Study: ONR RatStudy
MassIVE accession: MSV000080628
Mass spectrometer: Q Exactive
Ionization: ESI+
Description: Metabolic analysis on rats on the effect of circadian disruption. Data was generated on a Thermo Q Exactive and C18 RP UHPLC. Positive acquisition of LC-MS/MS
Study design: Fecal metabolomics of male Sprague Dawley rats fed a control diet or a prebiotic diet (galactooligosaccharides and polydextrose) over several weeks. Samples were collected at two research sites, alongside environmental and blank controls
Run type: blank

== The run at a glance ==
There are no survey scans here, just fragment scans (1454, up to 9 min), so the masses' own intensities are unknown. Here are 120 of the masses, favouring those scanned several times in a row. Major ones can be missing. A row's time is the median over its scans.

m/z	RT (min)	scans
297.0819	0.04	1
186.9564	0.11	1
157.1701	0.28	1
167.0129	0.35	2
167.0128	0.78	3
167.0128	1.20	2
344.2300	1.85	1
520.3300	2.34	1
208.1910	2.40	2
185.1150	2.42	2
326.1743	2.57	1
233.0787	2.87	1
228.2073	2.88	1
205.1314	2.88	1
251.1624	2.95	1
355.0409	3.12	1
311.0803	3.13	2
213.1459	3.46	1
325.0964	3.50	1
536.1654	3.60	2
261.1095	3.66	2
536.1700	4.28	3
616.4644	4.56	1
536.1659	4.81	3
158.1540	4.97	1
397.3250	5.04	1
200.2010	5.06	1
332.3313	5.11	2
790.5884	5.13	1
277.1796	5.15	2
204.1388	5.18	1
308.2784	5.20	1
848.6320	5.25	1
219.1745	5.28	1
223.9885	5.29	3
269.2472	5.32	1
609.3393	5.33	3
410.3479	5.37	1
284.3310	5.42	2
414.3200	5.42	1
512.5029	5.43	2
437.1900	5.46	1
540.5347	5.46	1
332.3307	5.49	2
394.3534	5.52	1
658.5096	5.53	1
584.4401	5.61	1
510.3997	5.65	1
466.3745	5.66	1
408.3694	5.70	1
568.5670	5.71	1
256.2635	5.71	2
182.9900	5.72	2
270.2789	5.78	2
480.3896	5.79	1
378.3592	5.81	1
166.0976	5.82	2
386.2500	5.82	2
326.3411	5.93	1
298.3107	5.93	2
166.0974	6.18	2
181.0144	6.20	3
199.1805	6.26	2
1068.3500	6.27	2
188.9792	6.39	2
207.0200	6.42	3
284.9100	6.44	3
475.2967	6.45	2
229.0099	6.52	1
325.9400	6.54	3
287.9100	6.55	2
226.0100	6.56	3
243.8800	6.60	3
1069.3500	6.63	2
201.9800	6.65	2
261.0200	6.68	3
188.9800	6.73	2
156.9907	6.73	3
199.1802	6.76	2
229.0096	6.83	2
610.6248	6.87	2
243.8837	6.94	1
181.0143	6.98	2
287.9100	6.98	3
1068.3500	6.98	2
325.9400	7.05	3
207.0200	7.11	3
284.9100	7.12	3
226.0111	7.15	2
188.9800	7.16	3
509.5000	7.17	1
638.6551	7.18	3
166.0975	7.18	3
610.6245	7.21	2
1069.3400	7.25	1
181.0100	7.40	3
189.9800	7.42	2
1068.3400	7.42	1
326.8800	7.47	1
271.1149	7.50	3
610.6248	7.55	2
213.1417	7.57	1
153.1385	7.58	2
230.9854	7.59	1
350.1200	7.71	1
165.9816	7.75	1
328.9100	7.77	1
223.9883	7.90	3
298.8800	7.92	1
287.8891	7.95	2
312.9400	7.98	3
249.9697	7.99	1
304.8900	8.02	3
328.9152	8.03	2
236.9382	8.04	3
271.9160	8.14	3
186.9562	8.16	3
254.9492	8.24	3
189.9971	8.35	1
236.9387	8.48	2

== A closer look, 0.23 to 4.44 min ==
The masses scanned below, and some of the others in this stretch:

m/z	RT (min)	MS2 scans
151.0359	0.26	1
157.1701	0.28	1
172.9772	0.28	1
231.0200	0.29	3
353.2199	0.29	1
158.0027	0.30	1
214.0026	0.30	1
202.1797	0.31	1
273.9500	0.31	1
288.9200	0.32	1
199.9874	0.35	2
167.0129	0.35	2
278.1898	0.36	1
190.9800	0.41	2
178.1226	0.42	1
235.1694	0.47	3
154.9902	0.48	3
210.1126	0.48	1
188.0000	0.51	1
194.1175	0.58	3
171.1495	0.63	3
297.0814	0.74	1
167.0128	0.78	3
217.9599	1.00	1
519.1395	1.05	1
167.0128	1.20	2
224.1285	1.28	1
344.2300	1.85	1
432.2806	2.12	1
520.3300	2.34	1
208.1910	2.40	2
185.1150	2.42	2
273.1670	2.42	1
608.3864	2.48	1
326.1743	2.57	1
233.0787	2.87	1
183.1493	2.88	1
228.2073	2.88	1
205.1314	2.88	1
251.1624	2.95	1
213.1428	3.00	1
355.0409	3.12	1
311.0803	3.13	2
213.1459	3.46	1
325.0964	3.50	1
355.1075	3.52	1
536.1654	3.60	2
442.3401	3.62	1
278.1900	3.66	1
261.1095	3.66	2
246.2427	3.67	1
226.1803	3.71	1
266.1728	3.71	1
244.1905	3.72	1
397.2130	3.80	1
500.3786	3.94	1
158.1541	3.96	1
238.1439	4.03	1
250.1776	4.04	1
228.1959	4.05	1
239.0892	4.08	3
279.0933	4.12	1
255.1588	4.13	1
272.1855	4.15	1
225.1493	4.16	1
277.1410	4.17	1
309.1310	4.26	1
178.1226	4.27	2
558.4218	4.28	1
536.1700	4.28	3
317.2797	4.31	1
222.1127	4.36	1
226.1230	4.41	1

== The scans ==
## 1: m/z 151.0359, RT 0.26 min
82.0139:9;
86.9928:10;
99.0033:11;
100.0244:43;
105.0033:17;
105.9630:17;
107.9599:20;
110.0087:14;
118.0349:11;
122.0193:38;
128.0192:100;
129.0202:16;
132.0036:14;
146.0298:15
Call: Likely magnesium adduct ion: MgC5H7N2O2+.

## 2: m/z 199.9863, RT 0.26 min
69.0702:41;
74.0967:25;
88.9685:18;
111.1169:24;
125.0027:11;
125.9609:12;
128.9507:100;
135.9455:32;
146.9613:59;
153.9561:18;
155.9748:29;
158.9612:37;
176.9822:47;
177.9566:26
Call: Likely inorganic or metal-containing ion.

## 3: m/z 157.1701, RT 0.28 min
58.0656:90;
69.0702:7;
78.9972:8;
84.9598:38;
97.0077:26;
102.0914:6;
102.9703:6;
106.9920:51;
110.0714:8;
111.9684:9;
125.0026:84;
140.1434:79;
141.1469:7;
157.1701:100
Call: Tentatively 4-Amino-2,2,6,6-tetramethylpyridine, CC1(C)CC(N)CC(C)(C)N1 (C9H20N2, [M+H]+).

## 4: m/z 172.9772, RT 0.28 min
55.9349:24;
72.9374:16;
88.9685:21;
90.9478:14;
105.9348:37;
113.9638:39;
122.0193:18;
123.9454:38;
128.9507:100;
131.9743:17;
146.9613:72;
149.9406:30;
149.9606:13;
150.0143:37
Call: Likely inorganic or metal-containing ion.

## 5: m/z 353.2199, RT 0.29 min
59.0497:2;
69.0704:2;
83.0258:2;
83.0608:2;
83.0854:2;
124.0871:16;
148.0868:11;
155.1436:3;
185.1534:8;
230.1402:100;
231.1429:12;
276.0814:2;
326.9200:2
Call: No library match. No confident formula. Fragments with one fitting formula: 148.0868 C8H10N3+, 124.0871 C6H10N3+.

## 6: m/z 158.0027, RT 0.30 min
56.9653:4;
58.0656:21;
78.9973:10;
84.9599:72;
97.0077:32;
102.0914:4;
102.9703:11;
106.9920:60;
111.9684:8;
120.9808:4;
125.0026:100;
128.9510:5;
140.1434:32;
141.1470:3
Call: Likely calcium adduct ion: CaC6H4N3+.

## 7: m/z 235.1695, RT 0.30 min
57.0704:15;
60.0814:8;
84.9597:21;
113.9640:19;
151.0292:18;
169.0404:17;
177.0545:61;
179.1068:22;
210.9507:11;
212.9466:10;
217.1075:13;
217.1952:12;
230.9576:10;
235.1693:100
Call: Ion formula C15H23O2+; adduct and structure open. Some main peaks are unassigned, so the spectrum may be mixed.

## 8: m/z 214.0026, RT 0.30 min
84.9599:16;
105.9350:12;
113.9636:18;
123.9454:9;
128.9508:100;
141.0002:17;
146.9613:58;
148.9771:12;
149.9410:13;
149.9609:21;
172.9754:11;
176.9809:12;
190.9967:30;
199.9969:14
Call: Likely inorganic or metal-containing ion.

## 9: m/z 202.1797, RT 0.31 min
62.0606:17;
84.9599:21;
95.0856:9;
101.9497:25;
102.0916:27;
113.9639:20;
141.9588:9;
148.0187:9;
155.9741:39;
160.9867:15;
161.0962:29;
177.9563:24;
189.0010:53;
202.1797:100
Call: Ion formula C11H24NO2+; adduct and structure open. A better scan would help confirm this. Some main peaks are unassigned, so the spectrum may be mixed.

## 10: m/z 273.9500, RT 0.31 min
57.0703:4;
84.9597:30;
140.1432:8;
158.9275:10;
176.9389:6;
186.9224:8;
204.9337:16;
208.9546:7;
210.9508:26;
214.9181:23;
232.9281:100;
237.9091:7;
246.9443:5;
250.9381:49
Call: Likely inorganic or metal-containing ion.

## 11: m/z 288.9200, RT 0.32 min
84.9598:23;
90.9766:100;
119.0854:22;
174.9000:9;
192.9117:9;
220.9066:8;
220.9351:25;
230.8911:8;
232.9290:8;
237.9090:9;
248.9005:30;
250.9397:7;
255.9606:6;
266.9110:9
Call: Likely inorganic or metal-containing ion.

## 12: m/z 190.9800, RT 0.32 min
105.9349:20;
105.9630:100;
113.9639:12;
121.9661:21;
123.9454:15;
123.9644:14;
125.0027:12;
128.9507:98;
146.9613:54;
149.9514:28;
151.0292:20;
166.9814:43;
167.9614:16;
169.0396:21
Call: Likely inorganic or metal-containing ion.

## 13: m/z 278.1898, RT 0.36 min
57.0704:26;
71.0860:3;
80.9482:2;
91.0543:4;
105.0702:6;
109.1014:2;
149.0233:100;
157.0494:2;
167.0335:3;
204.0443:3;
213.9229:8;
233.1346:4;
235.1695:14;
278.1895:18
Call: Ion formula C20H24N+; adduct and structure open. Some main peaks are unassigned, so the spectrum may be mixed.

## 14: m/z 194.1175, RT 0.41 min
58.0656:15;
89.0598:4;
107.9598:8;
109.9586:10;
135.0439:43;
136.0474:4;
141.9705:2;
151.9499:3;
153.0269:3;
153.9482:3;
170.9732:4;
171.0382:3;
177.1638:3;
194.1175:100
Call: Likely formula C11H15NO2 ([M+H]+, ion C11H16NO2+). Class: Benzene and substituted derivatives.

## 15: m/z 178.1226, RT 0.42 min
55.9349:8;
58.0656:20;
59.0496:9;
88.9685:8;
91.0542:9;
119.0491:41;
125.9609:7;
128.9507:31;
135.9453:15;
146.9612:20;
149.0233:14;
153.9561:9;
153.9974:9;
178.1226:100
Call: Tentatively trimethyl(phenacyl)azanium, C[N+](C)(C)CC(=O)c1ccccc1 or a related isomer (C11H16NO, [M]+).

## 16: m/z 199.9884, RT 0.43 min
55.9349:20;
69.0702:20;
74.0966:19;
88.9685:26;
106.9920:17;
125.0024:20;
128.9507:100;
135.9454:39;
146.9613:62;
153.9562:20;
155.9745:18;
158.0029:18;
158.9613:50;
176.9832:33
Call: Likely inorganic or metal-containing ion.

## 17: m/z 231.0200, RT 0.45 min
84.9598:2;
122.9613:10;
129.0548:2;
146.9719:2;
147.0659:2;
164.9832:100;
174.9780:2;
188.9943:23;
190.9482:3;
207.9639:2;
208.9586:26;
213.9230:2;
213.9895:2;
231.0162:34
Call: Likely inorganic or metal-containing ion.

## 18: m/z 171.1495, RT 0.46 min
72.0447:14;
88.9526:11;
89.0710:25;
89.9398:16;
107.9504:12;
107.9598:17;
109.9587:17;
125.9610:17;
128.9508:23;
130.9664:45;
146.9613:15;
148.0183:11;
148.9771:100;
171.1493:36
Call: Ion formula probably C9H19N2O+. Some main peaks are unassigned, so the spectrum may be mixed.

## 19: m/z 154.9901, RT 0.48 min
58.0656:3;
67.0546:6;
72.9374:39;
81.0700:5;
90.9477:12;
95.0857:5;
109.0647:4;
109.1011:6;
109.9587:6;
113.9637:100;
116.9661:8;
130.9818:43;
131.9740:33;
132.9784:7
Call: Likely inorganic or metal-containing ion.

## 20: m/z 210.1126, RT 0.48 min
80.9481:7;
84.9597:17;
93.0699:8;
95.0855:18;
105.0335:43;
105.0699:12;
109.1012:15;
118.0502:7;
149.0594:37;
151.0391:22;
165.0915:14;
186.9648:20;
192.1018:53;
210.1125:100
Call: Tentatively N,N-bis(2-hydroxyethyl)benzamide, O=C(c1ccccc1)N(CCO)CCO or a related isomer (C11H15NO3, [M+H]+). Class: Benzene and substituted derivatives.
Structure candidates for C11H15NO3 [M+H]+, most likely first: N,N-bis(2-hydroxyethyl)benzamide, O=C(c1ccccc1)N(CCO)CCO, p=35% | not listed, p=65%

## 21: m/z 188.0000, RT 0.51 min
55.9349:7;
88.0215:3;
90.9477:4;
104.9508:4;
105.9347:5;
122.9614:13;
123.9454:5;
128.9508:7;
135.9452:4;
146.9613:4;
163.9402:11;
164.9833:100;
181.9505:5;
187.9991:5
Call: Likely inorganic or metal-containing ion.

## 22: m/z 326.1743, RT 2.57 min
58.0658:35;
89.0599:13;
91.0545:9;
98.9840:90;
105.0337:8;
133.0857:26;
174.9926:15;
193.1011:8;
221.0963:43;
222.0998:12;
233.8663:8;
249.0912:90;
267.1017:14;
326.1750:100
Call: Ion formula C20H24NO3+; adduct and structure open.

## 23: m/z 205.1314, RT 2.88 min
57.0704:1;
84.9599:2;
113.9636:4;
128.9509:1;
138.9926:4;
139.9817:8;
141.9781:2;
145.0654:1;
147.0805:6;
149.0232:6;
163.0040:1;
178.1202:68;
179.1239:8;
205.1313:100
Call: Ion formula C10H18N2NaO+; adduct and structure open.

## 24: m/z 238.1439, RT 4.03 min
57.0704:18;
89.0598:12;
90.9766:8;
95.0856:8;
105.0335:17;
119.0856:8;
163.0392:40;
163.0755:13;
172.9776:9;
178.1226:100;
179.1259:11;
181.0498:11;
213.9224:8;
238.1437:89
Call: Ion formula probably C13H20NO3+. A better scan would help confirm this.

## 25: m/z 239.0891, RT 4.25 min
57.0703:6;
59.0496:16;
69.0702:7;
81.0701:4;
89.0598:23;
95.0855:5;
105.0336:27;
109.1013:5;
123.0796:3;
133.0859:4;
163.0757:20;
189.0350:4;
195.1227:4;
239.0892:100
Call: Ion formula C10H16NaO5+; adduct and structure open. Another ion of the same compound would help confirm this.

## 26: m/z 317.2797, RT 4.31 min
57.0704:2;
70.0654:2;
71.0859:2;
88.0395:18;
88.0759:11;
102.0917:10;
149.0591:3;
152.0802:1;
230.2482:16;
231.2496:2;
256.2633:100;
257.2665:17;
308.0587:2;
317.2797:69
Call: Ion formula C17H37N2O3+; adduct and structure open.
Structure candidates for C17H36N2O3 [M+H]+, most likely first: CCCCCCCCCCCCN(CCO)CCOC(N)=O (in silico), p=11% | not listed, p=89%

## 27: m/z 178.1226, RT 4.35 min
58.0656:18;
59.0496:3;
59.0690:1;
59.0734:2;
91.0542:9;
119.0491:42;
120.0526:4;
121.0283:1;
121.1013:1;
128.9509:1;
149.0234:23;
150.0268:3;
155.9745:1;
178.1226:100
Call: Ion formula C11H16NO+; adduct and structure open. Possibly formed in the source.

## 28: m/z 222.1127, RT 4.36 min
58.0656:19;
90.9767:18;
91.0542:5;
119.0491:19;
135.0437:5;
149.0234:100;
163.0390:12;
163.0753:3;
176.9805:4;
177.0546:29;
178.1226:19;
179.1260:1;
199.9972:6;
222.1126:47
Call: Ion formula C12H16NO3+; adduct and structure open.
Structure candidates for C12H16NO3 [M]+, most likely first: C[N+](C)(C)CC(=O)c1ccc(C(=O)O)cc1 (in silico), p=10% | [2-(1,3-benzodioxol-5-yl)-2-oxoethyl]-trimethylazanium, C[N+](C)(C)CC(=O)c1ccc2c(c1)OCO2, p=3% | not listed, p=87%

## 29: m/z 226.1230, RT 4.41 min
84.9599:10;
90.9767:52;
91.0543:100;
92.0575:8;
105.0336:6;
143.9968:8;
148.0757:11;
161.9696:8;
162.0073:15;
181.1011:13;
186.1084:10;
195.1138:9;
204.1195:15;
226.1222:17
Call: Likely formula C15H15NO ([M+H]+, ion C15H16NO+).

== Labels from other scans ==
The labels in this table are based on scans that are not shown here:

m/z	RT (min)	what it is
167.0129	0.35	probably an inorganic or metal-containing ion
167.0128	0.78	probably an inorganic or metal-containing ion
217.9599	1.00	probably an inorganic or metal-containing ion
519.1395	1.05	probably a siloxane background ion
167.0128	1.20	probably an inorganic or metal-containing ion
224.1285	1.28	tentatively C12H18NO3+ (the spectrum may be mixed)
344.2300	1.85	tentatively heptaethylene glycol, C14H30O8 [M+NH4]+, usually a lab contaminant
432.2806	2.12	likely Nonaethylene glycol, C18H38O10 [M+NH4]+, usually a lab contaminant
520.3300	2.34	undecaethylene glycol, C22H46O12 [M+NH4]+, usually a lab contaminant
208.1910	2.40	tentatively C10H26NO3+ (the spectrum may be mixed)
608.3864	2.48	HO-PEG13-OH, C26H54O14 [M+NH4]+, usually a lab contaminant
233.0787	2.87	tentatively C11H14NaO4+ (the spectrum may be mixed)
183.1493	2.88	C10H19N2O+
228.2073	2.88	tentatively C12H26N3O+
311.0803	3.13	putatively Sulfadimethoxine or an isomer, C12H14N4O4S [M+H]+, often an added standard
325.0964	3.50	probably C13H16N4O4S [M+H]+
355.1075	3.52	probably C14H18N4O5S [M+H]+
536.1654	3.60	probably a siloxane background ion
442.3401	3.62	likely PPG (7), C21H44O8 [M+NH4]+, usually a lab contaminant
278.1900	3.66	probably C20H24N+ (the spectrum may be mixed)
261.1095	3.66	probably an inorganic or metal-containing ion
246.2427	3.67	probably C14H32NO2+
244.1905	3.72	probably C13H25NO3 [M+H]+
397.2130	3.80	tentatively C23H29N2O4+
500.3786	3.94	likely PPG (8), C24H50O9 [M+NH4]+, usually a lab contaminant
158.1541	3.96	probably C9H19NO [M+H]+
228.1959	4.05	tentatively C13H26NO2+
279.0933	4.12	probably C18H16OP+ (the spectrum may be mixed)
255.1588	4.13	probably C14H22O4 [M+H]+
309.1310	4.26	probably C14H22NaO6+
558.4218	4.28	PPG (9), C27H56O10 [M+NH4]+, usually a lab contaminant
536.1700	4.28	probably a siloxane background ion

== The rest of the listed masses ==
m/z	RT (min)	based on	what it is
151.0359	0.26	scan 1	probably a magnesium adduct ion
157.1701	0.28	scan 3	tentatively 4-Amino-2,2,6,6-tetramethylpyridine, C9H20N2 [M+H]+, usually a lab contaminant
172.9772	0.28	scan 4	probably an inorganic or metal-containing ion
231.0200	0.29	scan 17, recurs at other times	probably an inorganic or metal-containing ion (perhaps background, or a peak's tail)
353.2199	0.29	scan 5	unassigned
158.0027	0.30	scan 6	probably a calcium adduct ion
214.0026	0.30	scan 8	probably an inorganic or metal-containing ion
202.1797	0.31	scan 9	probably C11H24NO2+ (the spectrum may be mixed)
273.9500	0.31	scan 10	probably an inorganic or metal-containing ion
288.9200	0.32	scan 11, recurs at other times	probably an inorganic or metal-containing ion (perhaps background, or a peak's tail)
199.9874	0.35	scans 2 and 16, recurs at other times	probably an inorganic or metal-containing ion (perhaps background, or a peak's tail)
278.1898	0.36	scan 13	probably C20H24N+ (the spectrum may be mixed)
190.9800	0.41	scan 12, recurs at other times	probably an inorganic or metal-containing ion (perhaps background, or a peak's tail)
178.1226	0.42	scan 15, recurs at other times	tentatively trimethyl(phenacyl)azanium or an isomer, C11H16NO [M]+ (perhaps background, or a peak's tail)
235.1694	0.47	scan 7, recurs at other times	probably C15H23O2+ (the spectrum may be mixed) (perhaps background, or a peak's tail)
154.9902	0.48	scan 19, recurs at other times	probably an inorganic or metal-containing ion (perhaps background, or a peak's tail)
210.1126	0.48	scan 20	tentatively N,N-bis(2-hydroxyethyl)benzamide or an isomer, C11H15NO3 [M+H]+, usually a lab contaminant
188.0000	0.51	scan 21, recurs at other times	probably an inorganic or metal-containing ion (perhaps background, or a peak's tail)
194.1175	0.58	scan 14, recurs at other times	probably C11H15NO2 [M+H]+ (perhaps background, or a peak's tail)
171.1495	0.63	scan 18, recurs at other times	tentatively C9H19N2O+ (the spectrum may be mixed) (perhaps background, or a peak's tail)
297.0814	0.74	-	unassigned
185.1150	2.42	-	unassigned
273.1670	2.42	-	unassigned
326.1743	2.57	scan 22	C20H24NO3+
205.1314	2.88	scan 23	C10H18N2NaO+
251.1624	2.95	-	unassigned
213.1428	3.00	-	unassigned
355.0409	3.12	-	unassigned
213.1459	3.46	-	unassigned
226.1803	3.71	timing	probably [M+H-H2O]+ of the molecule that gives 244.1905 (C13H25NO3)
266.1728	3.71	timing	probably [M+Na]+ of the molecule that gives 244.1905 (C13H25NO3)
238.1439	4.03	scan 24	tentatively C13H20NO3+
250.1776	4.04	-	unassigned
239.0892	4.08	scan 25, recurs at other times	probably C10H16NaO5+ (perhaps background, or a peak's tail)
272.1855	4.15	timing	probably [M+NH4]+ of the molecule that gives 255.1588 (C14H22O4)
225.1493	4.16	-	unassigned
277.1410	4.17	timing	probably [M+Na]+ of the molecule that gives 255.1588 (C14H22O4)
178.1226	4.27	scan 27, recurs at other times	C11H16NO+ (perhaps background, or a peak's tail)
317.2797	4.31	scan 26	C17H37N2O3+
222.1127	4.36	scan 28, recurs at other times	C12H16NO3+ (perhaps background, or a peak's tail)
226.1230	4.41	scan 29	probably C15H15NO [M+H]+

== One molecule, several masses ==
- At 3.72 min, 3 masses probably come from one molecule, C13H25NO3: 244.1905 [M+H]+, 266.1728 [M+Na]+ and 226.1803 [M+H-H2O]+.
- At 4.13 min, 3 masses probably come from one molecule, C14H22O4: 255.1588 [M+H]+, 277.1410 [M+Na]+ and 272.1855 [M+NH4]+.